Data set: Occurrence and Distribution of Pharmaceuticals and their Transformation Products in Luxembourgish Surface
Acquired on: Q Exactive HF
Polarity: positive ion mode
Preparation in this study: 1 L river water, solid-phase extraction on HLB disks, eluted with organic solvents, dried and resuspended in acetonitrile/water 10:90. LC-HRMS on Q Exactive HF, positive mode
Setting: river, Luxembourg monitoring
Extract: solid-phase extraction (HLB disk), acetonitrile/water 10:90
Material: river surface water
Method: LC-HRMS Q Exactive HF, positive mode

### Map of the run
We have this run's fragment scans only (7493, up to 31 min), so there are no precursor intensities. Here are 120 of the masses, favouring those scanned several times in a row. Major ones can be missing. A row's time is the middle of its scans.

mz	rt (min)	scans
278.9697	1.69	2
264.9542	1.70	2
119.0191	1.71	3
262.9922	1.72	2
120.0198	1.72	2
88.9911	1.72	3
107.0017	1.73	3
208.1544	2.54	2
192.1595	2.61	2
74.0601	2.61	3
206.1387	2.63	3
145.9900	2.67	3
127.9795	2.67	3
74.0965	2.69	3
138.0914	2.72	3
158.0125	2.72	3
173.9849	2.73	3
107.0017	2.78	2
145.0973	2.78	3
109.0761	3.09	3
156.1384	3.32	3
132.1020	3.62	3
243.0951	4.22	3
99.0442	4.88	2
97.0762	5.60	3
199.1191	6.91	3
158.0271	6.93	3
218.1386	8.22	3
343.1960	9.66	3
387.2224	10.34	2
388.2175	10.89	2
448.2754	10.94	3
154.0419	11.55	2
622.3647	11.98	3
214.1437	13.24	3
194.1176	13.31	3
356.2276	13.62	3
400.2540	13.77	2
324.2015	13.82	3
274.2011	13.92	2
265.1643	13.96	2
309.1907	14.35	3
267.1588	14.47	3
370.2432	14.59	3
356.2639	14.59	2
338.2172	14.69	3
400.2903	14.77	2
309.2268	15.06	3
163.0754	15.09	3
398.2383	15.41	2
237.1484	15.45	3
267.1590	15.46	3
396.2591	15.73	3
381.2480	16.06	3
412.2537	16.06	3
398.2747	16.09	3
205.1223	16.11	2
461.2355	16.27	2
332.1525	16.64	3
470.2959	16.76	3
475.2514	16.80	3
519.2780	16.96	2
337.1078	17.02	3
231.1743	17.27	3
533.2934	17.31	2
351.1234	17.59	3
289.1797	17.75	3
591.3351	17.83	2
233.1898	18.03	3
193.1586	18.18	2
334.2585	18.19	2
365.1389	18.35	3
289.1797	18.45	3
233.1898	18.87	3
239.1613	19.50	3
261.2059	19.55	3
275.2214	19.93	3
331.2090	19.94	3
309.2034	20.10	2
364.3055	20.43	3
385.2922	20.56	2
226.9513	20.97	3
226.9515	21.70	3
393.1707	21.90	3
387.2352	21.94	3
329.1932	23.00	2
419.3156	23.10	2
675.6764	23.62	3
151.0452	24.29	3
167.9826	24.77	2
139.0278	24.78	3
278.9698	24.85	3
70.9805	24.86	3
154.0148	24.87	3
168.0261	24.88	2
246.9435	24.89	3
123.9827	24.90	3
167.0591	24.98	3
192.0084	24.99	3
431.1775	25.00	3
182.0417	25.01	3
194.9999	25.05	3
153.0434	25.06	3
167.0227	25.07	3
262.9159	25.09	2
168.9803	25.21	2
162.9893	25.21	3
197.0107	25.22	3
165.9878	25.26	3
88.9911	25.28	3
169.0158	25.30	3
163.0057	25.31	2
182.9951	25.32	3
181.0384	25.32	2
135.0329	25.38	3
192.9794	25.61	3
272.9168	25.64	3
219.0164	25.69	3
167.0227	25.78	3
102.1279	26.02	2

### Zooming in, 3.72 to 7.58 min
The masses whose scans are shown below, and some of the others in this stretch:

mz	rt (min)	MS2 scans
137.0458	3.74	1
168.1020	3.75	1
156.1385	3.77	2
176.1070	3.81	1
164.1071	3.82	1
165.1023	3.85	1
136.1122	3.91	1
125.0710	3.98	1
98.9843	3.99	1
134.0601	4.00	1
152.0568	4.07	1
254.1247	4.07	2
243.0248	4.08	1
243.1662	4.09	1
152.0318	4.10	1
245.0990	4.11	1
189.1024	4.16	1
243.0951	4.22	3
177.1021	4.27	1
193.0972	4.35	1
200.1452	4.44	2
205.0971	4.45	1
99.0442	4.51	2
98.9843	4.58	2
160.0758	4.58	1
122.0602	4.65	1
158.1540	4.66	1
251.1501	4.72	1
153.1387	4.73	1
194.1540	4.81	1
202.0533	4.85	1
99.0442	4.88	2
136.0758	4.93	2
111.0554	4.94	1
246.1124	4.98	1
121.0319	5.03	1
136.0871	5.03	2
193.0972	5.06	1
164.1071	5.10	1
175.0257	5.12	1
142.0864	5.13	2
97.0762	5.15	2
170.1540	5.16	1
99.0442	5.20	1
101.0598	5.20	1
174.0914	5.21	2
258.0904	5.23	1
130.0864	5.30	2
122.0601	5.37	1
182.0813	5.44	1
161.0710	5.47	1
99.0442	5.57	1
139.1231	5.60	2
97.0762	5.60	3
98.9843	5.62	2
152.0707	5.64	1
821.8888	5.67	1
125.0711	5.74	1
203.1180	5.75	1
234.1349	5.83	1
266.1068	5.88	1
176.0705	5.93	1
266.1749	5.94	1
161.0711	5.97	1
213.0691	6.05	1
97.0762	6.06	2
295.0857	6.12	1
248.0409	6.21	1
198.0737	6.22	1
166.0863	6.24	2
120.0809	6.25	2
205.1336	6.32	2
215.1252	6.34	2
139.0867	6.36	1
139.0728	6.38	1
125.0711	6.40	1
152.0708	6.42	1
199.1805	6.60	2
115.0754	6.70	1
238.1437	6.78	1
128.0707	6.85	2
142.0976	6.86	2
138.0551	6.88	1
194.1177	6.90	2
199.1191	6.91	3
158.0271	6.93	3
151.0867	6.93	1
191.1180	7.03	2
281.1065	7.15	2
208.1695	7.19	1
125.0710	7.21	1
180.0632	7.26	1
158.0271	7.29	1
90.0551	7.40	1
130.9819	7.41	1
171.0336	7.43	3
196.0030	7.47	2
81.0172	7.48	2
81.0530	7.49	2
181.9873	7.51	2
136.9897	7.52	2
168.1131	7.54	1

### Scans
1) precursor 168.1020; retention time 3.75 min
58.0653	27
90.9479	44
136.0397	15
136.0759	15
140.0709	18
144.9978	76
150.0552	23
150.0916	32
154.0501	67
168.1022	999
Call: Ion C9H14NO2+, likely [M+H]+ of C9H13NO2; structure open.

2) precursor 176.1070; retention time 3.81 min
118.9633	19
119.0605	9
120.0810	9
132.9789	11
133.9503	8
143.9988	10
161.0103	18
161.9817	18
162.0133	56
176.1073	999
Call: Ion formula probably C11H14NO+. The call may need more than this one scan.

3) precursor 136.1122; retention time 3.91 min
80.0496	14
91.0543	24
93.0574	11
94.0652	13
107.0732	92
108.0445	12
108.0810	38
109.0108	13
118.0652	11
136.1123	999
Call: Ion formula C9H14N+; adduct and structure open. Estimated probability 0.99.
Peak formulas, by exact mass: 80.0496 C5H6N+; 91.0543 C7H7+; 93.0574 C6H7N+•; 94.0652 C6H8N+; 107.0732 C7H9N+•; 108.0810 C7H10N+; 136.1123 precursor

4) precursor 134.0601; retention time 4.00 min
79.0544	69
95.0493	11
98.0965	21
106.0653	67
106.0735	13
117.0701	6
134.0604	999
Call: Ion formula C8H8NO+; adduct and structure open. Estimated probability 1.00.
Possible structures (probability): 4-(Methylamino)benzoic acid, CNc1ccc(C(=O)O)cc1 as [M+H-H2O]+ (32%); 4-(Aminomethyl)benzoic acid, NCc1ccc(C(=O)O)cc1 as [M+H-H2O]+ (7%); N-Methylanthranilic Acid, CNc1ccccc1C(=O)O as [M+H-H2O]+ (4%); 2-Oxindole, O=C1Cc2ccccc2N1 as [M+H]+ (3%); none of these (54%)
Peak formulas, by exact mass: 79.0544 C6H7+; 95.0493 C6H7O+; 106.0653 C7H8N+; 134.0604 precursor

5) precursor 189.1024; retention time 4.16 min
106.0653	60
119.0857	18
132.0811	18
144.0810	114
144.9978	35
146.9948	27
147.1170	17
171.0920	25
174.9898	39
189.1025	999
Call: Ion C11H13N2O+, likely [M+H]+ of C11H12N2O; structure open. Estimated probability 0.84.
Peak formulas, by exact mass: 106.0653 C7H8N+; 119.0857 C9H11+; 132.0811 C9H10N+; 144.0810 C10H10N+; 171.0920 C11H11N2+; 189.1025 precursor

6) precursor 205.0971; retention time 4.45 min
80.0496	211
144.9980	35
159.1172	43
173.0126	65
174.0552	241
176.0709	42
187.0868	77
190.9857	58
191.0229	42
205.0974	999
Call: Ion C11H13N2O2+, likely [M+H]+ of C11H12N2O2; structure open. Estimated probability 0.82.
Peak formulas, by exact mass: 80.0496 C5H6N+; 174.0552 C10H8NO2+; 176.0709 C10H10NO2+; 187.0868 C11H11N2O+; 205.0974 precursor

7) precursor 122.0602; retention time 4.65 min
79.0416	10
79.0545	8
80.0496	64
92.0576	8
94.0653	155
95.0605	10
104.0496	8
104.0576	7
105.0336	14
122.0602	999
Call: Ion formula C7H8NO+; adduct and structure open. Estimated probability 1.00.
Peak formulas, by exact mass: 79.0545 C6H7+; 80.0496 C5H6N+; 94.0653 C6H8N+; 104.0496 C7H6N+; 105.0336 C7H5O+; 122.0602 precursor

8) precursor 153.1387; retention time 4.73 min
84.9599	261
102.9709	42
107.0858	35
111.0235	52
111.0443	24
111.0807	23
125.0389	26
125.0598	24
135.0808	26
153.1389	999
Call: Ion formula probably C9H17N2+.

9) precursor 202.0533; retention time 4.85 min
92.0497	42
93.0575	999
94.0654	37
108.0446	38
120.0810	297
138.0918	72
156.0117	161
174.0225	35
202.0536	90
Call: Ion C8H12NO3S+, likely [M+H]+ of C8H11NO3S; structure open. Estimated probability 1.00. Class: Benzene and substituted derivatives.
Peak formulas, by exact mass: 92.0497 C6H6N+; 93.0575 C6H7N+•; 120.0810 C8H10N+; 138.0918 C8H12NO+; 156.0117 C6H6NO2S+; 202.0536 precursor

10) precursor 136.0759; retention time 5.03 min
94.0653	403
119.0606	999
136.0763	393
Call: Ion formula C8H10NO+; adduct and structure open.

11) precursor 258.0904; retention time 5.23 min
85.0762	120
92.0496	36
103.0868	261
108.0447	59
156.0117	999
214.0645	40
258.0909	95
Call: Ion C10H16N3O3S+, likely [M+H]+ of C10H15N3O3S; structure open. Estimated probability 0.99. Class: Benzene and substituted derivatives.
Peak formulas, by exact mass: 85.0762 C4H9N2+; 103.0868 C4H11N2O+; 108.0447 C6H6NO+; 156.0117 C6H6NO2S+; 258.0909 precursor

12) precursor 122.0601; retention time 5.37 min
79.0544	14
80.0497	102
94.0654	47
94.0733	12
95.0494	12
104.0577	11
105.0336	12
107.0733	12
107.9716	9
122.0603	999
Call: Ion formula C7H8NO+; adduct and structure open. Estimated probability 1.00.
Peak formulas, by exact mass: 79.0544 C6H7+; 80.0497 C5H6N+; 94.0654 C6H8N+; 95.0494 C6H7O+; 105.0336 C7H5O+; 122.0603 precursor

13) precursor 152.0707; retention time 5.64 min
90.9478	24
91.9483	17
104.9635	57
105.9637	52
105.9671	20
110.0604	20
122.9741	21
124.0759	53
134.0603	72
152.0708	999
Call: Ion formula C8H10NO2+; adduct and structure open.

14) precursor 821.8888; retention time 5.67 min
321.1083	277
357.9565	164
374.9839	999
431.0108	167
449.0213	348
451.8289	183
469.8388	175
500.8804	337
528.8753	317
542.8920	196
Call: Ion formula C30H19Br2ClF3N3NaO6S+; adduct and structure open. Estimated probability 1.00. Class: Benzene and substituted derivatives.

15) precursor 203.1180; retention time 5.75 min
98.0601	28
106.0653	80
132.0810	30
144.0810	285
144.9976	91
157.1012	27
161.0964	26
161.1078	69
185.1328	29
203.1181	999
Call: Ion formula C12H15N2O+; adduct and structure open. Estimated probability 1.00.
Peak formulas, by exact mass: 98.0601 C5H8NO+; 106.0653 C7H8N+; 132.0810 C9H10N+; 144.0810 C10H10N+; 161.0964 C11H13O+; 161.1078 C10H13N2+; 203.1181 precursor

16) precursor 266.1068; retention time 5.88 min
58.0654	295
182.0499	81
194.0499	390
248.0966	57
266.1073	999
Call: Ion C11H16N5OS+, likely [M+H]+ of C11H15N5OS; structure open. Estimated probability 0.76.
Possible structures for C11H15N5OS [M+H]+ (probability): CSc1nc(NCC=C(C)CO)c2[nH]cnc2n1 (49%); none of these (51%)
Peak formulas, by exact mass: 58.0654 C3H8N+; 182.0499 C6H8N5S+; 194.0499 C7H8N5S+; 248.0966 C11H14N5S+; 266.1073 precursor

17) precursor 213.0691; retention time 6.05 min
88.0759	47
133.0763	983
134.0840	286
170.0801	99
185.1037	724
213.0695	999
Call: Ion C9H13N2O2S+, likely [M+H]+ of C9H12N2O2S; structure open. Estimated probability 0.93.
Peak formulas, by exact mass: 88.0759 C4H10NO+; 133.0763 C8H9N2+; 134.0840 C8H10N2+•; 213.0695 precursor

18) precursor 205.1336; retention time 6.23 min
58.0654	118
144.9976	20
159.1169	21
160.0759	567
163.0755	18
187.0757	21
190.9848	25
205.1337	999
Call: Ion C12H17N2O+, likely [M+H]+ of C12H16N2O; structure open. Estimated probability 0.93. Class: Indoles and derivatives.
Possible structures for C12H16N2O [M+H]+ (probability): Psilocin, CN(C)CCc1c[nH]c2cccc(O)c12 (10%); CN(C)CCC1C(=O)Nc2ccccc21 (in silico) (4%); Bufotenine, CN(C)CCc1c[nH]c2ccc(O)cc12 (4%); none of these (82%)
Peak formulas, by exact mass: 58.0654 C3H8N+; 160.0759 C10H10NO+; 205.1337 precursor

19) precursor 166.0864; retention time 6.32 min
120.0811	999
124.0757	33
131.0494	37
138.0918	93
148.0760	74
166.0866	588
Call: C9H11NO2, [M+H]+: Phenylalanine or an isomer (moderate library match). NC(Cc1ccccc1)C(=O)O. (Organic acids and derivatives > Carboxylic acids and derivatives).
Peak formulas, by exact mass: 120.0811 C8H10N+; 131.0494 C9H7O+; 166.0866 precursor

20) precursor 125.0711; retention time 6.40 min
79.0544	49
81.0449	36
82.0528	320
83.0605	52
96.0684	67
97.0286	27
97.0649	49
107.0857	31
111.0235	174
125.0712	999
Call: Ion formula C6H9N2O+; adduct and structure open. Estimated probability 0.92.
Possible structures for C6H8N2O [M+H]+ (probability): 1-(1H-imidazol-5-yl)propan-2-one, CC(=O)Cc1cnc[nH]1 (6%); 3-(1H-imidazol-5-yl)propanal, O=CCCc1cnc[nH]1 (5%); 2-(1H-pyrrol-2-ylamino)acetaldehyde, O=CCNc1ccc[nH]1 (3%); none of these (86%)
Peak formulas, by exact mass: 81.0449 C4H5N2+; 83.0605 C4H7N2+; 125.0712 precursor

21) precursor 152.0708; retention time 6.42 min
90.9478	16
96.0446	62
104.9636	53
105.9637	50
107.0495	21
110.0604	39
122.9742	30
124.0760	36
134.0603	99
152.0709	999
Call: Ion formula C8H10NO2+; adduct and structure open. Estimated probability 1.00.
Possible structures for C8H9NO2 [M+H]+ (probability): Acetaminophen, CC(=O)Nc1ccc(O)cc1 (6%); 2,6,7,8-tetrahydro-1,2-benzoxazin-5-one, O=C1CCCC2=C1C=CNO2 (4%); none of these (90%)
Peak formulas, by exact mass: 96.0446 C5H6NO+; 107.0495 C7H7O+; 110.0604 C6H8NO+; 124.0760 C7H10NO+; 134.0603 C8H8NO+; 152.0709 precursor

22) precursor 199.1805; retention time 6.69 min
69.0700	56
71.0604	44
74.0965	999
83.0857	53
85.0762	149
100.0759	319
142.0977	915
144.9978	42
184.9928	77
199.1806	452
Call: Ion C11H23N2O+, likely [M+H]+ of C11H22N2O; structure open. Estimated probability 0.92. Class: Organic carbonic acids and derivatives.
Possible structures for C11H22N2O [M+H]+ (probability): 3-cyclohexyl-1,1-diethylurea, CCN(CC)C(=O)NC1CCCCC1 (26%); none of these (74%)
Peak formulas, by exact mass: 69.0700 C5H9+; 71.0604 C3H7N2+; 74.0965 C4H12N+; 83.0857 C6H11+; 85.0762 C4H9N2+; 100.0759 C5H10NO+; 199.1806 precursor

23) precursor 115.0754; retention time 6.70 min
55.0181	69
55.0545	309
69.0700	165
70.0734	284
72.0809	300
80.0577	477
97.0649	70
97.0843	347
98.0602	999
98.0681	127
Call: Ion C6H11O2+, likely [M+H]+ of C6H10O2; structure open.

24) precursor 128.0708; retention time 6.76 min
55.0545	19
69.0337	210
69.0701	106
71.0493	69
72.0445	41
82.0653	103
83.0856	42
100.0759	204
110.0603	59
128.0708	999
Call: Ion C6H10NO2+, likely [M+H]+ of C6H9NO2; structure open. Estimated probability 0.85.
Peak formulas, by exact mass: 55.0545 C4H7+; 69.0337 C4H5O+; 69.0701 C5H9+; 71.0493 C4H7O+; 72.0445 C3H6NO+; 82.0653 C5H8N+; 100.0759 C5H10NO+; 110.0603 C6H8NO+; 128.0708 precursor

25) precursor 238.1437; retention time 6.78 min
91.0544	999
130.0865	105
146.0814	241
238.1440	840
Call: Ion formula C13H20NO3+; adduct and structure open. Estimated probability 0.99.
Peak formulas, by exact mass: 91.0544 C7H7+; 130.0865 C6H12NO2+; 146.0814 C6H12NO3+; 238.1440 precursor

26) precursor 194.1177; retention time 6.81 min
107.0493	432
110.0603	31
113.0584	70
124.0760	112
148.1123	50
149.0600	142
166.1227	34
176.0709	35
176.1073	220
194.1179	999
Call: Ion C11H16NO2+, likely [M+H]+ of C11H15NO2; structure open. Estimated probability 0.84.
Peak formulas, by exact mass: 107.0493 C7H7O+; 110.0603 C6H8NO+; 124.0760 C7H10NO+; 148.1123 C10H14N+; 149.0600 C9H9O2+; 166.1227 C10H16NO+; 176.1073 C11H14NO+; 194.1179 precursor

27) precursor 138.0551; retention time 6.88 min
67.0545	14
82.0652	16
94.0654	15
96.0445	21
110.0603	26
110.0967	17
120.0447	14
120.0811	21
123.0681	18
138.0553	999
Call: Ion formula C7H8NO2+; adduct and structure open. Estimated probability 1.00.
Peak formulas, by exact mass: 67.0545 C5H7+; 82.0652 C5H8N+; 94.0654 C6H8N+; 96.0445 C5H6NO+; 110.0603 C6H8NO+; 120.0447 C7H6NO+; 138.0553 precursor

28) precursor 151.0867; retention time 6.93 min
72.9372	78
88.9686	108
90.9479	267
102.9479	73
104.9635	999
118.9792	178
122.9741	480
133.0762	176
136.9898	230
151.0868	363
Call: Mass differences fit H2O to 133.0762. Fragments with one fitting formula: 133.0762 C8H9N2+.

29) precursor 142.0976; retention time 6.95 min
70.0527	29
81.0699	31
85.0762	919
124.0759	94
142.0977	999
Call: Ion formula C6H12N3O+; adduct and structure open. May be an in-source fragment. Estimated probability 1.00.
Peak formulas, by exact mass: 85.0762 C4H9N2+; 142.0977 precursor

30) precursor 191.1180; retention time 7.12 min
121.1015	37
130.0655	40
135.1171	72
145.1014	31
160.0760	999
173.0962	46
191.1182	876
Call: Ion C11H15N2O+, likely [M+H]+ of C11H14N2O; structure open. Estimated probability 0.94.
Possible structures for C11H14N2O [M+H]+ (probability): N-Methylserotonin, CNCCc1c[nH]c2ccc(O)cc12 (21%); alline, CN1CCC2(O)c3ccccc3NC12 (5%); none of these (74%)
Peak formulas, by exact mass: 135.1171 C10H15+; 160.0760 C10H10NO+; 191.1182 precursor

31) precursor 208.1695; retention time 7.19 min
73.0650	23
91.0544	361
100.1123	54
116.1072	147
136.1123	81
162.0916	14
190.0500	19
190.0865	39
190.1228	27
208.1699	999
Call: Ion formula C13H22NO+; adduct and structure open. Estimated probability 1.00. Class: Benzene and substituted derivatives.
Possible structures for C13H22NO [M]+ (probability): C[N+](C)(CCCCO)Cc1ccccc1 (in silico) (14%); CCC(O)C[N+](C)(C)Cc1ccccc1 (in silico) (8%); none of these (78%)
Peak formulas, by exact mass: 73.0650 C4H9O+; 91.0544 C7H7+; 100.1123 C6H14N+; 116.1072 C6H14NO+; 136.1123 C9H14N+; 208.1699 precursor

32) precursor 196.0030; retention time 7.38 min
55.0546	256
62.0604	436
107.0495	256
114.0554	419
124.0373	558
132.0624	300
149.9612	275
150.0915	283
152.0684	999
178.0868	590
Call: Likely iron adduct ion: FeC4H12O5+. This scan alone may not settle the call. Estimated probability 0.95.

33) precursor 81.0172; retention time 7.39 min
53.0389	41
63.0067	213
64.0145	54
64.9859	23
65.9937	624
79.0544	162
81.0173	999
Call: Mass differences fit H2O to 63.0067.

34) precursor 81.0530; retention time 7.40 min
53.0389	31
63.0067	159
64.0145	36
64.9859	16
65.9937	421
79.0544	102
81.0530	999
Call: Ion formula probably C5H6N+. What was isolated is the M+1 isotope of that ion.

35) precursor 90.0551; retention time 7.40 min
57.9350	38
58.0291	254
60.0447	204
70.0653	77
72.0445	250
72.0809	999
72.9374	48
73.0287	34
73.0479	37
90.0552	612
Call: Ion C3H8NO2+, likely [M+H]+ of C3H7NO2; structure open.

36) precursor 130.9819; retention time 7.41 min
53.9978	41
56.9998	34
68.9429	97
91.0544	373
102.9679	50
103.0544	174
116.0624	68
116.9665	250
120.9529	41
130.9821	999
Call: Unassigned.

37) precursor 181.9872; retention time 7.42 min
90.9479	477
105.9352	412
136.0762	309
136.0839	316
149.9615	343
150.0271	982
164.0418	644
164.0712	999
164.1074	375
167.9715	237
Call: Likely iron adduct ion: FeC3H10O5+. This scan alone may not settle the call. Estimated probability 0.85.

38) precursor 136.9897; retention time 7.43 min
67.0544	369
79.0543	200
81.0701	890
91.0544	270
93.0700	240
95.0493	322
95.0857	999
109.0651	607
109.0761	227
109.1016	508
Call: Likely iron adduct ion: FeC2H9O3+. This scan alone may not settle the call. Estimated probability 0.95.

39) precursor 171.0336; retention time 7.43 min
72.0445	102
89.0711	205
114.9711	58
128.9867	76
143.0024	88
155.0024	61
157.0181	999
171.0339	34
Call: Likely calcium adduct ion: CaC7H10NNa+. Estimated probability 0.72.

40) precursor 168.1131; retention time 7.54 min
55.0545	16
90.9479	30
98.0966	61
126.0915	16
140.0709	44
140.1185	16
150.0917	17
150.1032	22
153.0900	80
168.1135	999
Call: Ion C8H14N3O+, likely [M+H]+ of C8H13N3O; structure open. Estimated probability 0.94.
Peak formulas, by exact mass: 55.0545 C4H7+; 98.0966 C6H12N+; 126.0915 C7H12NO+; 140.1185 C7H14N3+; 150.1032 C8H12N3+; 153.0900 C7H11N3O+•; 168.1135 precursor

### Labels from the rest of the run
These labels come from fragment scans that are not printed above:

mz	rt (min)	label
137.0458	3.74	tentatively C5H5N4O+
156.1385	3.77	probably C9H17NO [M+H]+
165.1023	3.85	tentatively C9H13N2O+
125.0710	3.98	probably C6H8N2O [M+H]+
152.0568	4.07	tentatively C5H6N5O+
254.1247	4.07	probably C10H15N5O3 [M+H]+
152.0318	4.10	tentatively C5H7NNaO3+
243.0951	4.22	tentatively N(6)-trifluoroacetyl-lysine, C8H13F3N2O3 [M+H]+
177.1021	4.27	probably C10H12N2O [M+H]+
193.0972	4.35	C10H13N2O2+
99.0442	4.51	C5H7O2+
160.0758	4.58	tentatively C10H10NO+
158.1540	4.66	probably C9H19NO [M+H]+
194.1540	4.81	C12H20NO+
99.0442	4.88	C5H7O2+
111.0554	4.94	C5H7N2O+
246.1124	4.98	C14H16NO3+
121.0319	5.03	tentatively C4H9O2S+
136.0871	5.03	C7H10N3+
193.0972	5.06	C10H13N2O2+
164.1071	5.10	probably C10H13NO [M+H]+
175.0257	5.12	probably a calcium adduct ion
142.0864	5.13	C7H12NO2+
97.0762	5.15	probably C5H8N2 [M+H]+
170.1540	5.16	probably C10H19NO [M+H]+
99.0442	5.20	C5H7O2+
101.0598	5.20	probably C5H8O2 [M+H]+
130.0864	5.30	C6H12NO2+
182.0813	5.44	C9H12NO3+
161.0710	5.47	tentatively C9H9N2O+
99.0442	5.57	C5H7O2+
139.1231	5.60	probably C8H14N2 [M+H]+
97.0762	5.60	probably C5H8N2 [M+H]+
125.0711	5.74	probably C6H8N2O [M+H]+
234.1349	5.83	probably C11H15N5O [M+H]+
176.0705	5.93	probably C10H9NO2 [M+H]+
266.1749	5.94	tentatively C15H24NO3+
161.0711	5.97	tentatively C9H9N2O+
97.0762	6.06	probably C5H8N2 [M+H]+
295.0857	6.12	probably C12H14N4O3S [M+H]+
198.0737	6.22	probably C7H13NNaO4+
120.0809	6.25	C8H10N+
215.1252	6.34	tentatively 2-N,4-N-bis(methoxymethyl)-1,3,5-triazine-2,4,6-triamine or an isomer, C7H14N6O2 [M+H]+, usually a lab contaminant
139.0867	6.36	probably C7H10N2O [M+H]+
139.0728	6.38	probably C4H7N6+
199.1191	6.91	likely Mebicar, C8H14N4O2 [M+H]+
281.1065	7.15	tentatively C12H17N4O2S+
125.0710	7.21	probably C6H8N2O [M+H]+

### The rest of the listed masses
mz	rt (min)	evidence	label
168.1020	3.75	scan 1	probably C9H13NO2 [M+H]+
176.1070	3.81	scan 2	tentatively C11H14NO+
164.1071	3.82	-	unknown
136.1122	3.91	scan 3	C9H14N+
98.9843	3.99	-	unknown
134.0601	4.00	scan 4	C8H8NO+
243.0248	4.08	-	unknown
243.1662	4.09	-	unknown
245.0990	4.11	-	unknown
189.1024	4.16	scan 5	probably C11H12N2O [M+H]+
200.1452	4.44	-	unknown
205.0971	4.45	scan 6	probably C11H12N2O2 [M+H]+
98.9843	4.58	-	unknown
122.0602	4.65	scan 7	C7H8NO+
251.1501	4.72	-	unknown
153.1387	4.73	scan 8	tentatively C9H17N2+
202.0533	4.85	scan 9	probably C8H11NO3S [M+H]+
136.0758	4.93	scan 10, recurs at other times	probably C8H10NO+ (perhaps background, or a peak's tail)
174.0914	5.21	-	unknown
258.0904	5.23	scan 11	probably C10H15N3O3S [M+H]+
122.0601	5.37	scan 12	C7H8NO+
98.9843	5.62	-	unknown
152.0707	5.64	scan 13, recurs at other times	probably C8H10NO2+ (perhaps background, or a peak's tail)
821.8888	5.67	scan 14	C30H19Br2ClF3N3NaO6S+
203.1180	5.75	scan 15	C12H15N2O+
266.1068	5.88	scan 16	probably C11H15N5OS [M+H]+
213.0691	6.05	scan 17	probably C9H12N2O2S [M+H]+
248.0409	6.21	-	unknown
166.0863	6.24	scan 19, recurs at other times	tentatively Phenylalanine or an isomer, C9H11NO2 [M+H]+ (perhaps background, or a peak's tail)
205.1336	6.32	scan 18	probably C12H16N2O [M+H]+
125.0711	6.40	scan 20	C6H9N2O+
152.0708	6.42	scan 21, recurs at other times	C8H10NO2+ (perhaps background, or a peak's tail)
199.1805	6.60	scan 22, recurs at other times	probably C11H22N2O [M+H]+ (perhaps background, or a peak's tail)
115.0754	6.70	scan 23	probably C6H10O2 [M+H]+
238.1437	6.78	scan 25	C13H20NO3+
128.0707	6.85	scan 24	probably C6H9NO2 [M+H]+
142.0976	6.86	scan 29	C6H12N3O+
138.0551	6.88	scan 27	C7H8NO2+
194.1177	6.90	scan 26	probably C11H15NO2 [M+H]+
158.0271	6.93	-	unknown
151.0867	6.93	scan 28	unknown
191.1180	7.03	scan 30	probably C11H14N2O [M+H]+
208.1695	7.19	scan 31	C13H22NO+
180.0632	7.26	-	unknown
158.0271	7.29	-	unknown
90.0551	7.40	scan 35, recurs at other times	probably C3H7NO2 [M+H]+ (perhaps background, or a peak's tail)
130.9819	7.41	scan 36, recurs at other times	unknown (perhaps background, or a peak's tail)
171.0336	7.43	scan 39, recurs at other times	probably a calcium adduct ion (perhaps background, or a peak's tail)
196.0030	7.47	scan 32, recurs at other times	probably an iron adduct ion (perhaps background, or a peak's tail)
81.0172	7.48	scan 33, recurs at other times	unknown (perhaps background, or a peak's tail)
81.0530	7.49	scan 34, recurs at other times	perhaps an isotope peak of C5H6N+ (perhaps background, or a peak's tail)
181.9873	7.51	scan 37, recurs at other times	probably an iron adduct ion (perhaps background, or a peak's tail)
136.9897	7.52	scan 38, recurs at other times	probably an iron adduct ion (perhaps background, or a peak's tail)
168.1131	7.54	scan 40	probably C8H13N3O [M+H]+